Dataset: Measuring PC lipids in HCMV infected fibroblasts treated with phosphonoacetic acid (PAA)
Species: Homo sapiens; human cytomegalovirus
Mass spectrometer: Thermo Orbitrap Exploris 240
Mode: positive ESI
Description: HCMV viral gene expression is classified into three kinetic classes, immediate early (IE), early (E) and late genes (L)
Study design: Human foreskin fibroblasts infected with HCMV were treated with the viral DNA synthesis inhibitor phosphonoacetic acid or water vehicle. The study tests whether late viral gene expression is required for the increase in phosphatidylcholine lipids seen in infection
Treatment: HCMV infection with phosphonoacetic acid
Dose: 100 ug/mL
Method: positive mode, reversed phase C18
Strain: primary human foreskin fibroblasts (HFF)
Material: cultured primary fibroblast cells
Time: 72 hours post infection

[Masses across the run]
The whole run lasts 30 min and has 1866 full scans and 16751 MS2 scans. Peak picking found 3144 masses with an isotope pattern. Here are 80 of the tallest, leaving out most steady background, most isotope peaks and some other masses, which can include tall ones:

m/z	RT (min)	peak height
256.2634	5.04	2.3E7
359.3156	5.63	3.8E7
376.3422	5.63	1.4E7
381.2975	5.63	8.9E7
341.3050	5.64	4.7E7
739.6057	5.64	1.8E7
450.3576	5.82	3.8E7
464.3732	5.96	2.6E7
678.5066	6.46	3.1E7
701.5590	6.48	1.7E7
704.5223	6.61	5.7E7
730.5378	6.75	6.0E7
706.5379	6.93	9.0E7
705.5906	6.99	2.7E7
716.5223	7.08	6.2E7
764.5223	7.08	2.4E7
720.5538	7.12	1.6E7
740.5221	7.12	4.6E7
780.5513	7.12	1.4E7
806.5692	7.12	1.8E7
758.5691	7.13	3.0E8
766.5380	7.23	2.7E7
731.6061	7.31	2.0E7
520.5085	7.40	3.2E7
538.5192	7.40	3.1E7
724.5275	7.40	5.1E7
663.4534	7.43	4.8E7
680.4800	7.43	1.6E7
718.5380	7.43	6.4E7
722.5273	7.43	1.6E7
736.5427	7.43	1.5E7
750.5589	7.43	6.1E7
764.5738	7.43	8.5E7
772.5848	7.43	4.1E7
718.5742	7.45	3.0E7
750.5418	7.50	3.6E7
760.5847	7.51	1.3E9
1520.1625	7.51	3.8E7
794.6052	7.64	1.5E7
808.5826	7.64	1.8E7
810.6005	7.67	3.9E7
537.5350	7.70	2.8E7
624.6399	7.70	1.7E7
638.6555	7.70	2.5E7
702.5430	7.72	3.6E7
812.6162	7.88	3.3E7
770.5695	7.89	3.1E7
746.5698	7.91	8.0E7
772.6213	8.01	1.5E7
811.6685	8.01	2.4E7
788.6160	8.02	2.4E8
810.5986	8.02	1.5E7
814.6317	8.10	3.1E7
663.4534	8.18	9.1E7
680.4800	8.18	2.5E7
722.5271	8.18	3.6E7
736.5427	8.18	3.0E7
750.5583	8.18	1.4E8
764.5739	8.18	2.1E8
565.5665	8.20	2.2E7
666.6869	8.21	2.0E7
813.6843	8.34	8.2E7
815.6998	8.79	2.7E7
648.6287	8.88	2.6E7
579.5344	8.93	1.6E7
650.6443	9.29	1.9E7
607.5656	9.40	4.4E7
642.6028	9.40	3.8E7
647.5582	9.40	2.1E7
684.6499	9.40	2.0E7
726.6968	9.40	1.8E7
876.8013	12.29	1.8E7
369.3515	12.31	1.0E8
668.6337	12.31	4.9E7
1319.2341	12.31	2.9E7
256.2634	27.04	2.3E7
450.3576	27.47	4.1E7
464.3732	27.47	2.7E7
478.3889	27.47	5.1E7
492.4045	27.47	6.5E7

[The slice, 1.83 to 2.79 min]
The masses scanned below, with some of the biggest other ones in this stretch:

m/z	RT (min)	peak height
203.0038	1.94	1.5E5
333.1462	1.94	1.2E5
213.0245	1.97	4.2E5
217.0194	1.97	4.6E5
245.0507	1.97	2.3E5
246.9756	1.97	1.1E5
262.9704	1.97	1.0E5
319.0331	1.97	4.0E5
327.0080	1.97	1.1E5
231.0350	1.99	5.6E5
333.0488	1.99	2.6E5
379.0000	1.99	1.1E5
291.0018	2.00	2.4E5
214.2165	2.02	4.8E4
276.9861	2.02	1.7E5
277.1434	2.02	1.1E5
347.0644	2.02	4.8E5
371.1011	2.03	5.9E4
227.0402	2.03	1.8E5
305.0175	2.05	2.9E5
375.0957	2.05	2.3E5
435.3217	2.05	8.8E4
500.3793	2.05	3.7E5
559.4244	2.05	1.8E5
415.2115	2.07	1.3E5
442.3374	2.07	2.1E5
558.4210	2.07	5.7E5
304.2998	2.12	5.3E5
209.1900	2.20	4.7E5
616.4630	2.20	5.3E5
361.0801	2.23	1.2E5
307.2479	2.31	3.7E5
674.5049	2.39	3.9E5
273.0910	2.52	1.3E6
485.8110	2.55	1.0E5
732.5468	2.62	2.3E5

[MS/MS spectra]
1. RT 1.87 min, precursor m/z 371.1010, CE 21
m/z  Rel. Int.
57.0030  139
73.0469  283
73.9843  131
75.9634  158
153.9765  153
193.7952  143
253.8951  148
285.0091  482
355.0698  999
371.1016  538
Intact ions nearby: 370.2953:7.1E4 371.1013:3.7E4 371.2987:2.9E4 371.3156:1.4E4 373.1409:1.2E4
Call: Reads as siloxane background ion. The spectrum may be mixed.

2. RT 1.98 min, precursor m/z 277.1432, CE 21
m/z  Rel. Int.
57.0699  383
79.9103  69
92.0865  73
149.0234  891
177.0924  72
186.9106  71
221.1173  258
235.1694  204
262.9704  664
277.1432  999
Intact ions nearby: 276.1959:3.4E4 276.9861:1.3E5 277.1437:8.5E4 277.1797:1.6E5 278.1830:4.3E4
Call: Tentative composition C16H21O4+. This spectrum alone may not be enough to confirm it. The spectrum may be mixed.
Fragment ions:
- 57.0699: C4H9+
- 149.0234: C8H5O3+
- 221.1173: C13H17O3+ (C3H4O lost)
- 277.1432: C16H21O4+ precursor

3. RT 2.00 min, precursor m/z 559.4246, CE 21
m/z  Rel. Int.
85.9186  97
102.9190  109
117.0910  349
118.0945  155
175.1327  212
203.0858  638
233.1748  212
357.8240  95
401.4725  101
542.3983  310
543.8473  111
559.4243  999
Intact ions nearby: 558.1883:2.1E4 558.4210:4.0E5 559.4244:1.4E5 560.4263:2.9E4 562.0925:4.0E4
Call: Ion formula C27H60NO10+; adduct and structure open. What was isolated is the M+1 isotope of that ion.

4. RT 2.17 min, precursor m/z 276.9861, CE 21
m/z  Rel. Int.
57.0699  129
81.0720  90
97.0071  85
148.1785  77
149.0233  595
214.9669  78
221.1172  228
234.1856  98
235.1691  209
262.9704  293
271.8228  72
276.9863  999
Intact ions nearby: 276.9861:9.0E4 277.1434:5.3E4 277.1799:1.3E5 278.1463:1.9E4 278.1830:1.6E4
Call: Reads as inorganic or metal-containing ion. A better scan would help confirm this. The spectrum may be mixed.

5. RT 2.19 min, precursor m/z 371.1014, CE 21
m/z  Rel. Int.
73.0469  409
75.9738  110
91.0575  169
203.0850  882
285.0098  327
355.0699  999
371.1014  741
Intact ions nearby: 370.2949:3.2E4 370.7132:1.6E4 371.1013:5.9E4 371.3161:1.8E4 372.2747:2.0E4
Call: Reads as siloxane background ion.

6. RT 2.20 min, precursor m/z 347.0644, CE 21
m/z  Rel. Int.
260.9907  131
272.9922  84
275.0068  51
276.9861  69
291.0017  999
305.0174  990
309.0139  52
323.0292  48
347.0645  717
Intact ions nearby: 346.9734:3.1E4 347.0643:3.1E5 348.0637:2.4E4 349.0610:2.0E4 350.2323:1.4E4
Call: Neutral losses: C3H6 to 305.0174, C4H8 to 291.0017. Formula candidates: C18H20BrO2+ 0.12.

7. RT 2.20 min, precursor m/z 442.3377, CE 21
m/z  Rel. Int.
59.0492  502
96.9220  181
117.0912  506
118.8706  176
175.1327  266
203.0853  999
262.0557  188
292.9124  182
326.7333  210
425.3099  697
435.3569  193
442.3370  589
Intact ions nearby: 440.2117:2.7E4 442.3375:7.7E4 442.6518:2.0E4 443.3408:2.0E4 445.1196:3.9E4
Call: Ion formula C21H48NO8+; adduct and structure open.

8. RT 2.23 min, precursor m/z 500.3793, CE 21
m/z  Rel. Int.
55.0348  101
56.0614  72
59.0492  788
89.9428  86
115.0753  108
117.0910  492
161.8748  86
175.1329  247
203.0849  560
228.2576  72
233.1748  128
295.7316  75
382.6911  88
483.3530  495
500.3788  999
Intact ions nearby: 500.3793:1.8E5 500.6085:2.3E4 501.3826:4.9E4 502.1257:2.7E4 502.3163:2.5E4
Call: Likely PPG (8), CC(O)COC(C)COC(C)COC(C)COC(C)COC(C)COC(C)COC(C)CO (C24H50O9, [M+NH4]+). Likely class: Organooxygen compounds.
Fragment ions:
- 59.0492: C3H7O+
- 115.0753: C6H11O2+
- 117.0910: C6H13O2+
- 175.1329: C9H19O3+
- 233.1748: C12H25O4+
- 483.3530: C24H51O9+ (NH3 lost)
- 500.3788: C24H54NO9+ precursor
Candidates for C24H50O9 [M+NH4]+, with the chance of each:
- PPG (8), CC(O)COC(C)COC(C)COC(C)COC(C)COC(C)COC(C)COC(C)CO: 0.84
- none of these: 0.16

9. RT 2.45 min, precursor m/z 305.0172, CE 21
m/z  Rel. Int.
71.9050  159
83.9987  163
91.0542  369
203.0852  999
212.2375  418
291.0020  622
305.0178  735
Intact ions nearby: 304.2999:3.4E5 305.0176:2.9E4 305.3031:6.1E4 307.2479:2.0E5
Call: Reads as metal adduct ion. A better scan would help confirm this. The spectrum may be mixed.

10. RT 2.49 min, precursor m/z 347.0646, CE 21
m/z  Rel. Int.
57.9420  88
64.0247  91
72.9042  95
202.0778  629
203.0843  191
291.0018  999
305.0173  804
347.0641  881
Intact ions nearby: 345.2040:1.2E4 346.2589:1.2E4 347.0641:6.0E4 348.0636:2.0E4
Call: Reads as metal adduct ion.

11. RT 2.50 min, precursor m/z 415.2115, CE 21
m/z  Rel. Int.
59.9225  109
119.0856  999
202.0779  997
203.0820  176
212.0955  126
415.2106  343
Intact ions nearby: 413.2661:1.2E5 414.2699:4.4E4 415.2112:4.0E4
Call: Tentative composition C24H31O6+.
Fragment ions:
- 119.0856: C9H11+
- 202.0779: C16H10+•
- 415.2106: C24H31O6+ precursor

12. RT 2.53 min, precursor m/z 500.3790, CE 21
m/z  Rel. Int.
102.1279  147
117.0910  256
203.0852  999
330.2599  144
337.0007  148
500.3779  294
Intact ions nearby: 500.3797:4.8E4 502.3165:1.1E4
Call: Ion formula C24H54NO9+; adduct and structure open. A better scan would help confirm this.

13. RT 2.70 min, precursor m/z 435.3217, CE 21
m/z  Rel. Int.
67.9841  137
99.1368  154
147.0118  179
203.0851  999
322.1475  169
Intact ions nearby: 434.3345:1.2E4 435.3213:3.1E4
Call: Formula candidates: C25H43N2O4+ 0.23.

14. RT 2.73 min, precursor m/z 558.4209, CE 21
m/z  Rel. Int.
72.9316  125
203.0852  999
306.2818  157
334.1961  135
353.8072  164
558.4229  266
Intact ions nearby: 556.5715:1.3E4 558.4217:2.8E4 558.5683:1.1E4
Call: Ion formula C27H60NO10+; adduct and structure open. A better scan would help confirm this.

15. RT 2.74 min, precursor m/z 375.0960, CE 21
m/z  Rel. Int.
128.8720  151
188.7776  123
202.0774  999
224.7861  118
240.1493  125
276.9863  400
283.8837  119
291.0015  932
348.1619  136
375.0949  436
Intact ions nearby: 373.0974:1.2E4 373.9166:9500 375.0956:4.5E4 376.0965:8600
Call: Formula candidates: C20H24BrO2+ 0.11.

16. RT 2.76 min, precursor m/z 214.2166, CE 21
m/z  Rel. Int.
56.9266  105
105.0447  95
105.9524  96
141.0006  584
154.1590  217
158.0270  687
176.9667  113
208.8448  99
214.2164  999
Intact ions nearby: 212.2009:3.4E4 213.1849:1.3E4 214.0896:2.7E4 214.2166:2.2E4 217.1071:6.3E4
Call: Tentative composition C13H28NO+. The spectrum may be mixed.

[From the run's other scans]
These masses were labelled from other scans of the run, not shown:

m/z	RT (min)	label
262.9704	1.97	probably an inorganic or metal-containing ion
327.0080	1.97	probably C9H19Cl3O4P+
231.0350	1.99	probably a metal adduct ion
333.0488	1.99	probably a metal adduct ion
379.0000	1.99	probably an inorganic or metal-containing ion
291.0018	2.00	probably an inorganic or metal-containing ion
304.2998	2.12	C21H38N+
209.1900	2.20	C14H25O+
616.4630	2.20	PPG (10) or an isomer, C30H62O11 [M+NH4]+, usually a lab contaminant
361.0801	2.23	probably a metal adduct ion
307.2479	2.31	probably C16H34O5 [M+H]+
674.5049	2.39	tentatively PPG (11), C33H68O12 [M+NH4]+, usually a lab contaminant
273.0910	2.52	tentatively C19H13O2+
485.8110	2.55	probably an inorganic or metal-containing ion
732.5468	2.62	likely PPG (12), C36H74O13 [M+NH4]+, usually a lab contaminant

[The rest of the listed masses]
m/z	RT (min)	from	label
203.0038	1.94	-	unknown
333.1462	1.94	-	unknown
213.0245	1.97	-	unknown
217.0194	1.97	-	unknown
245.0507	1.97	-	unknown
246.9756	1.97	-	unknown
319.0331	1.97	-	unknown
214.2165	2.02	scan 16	tentatively C13H28NO+ (the spectrum may be mixed)
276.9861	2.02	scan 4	probably an inorganic or metal-containing ion
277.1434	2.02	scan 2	tentatively C16H21O4+ (the spectrum may be mixed)
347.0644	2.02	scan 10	probably a metal adduct ion
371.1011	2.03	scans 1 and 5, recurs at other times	probably a siloxane background ion (perhaps background, or a peak's tail)
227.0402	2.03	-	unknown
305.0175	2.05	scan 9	probably a metal adduct ion
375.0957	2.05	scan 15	unknown
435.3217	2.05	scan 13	unknown
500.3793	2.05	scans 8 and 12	likely PPG (8), C24H50O9 [M+NH4]+, usually a lab contaminant
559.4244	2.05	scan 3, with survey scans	probably an isotope peak of 558.4210
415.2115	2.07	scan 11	tentatively C24H31O6+
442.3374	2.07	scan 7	probably C21H48NO8+
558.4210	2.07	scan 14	probably C27H60NO10+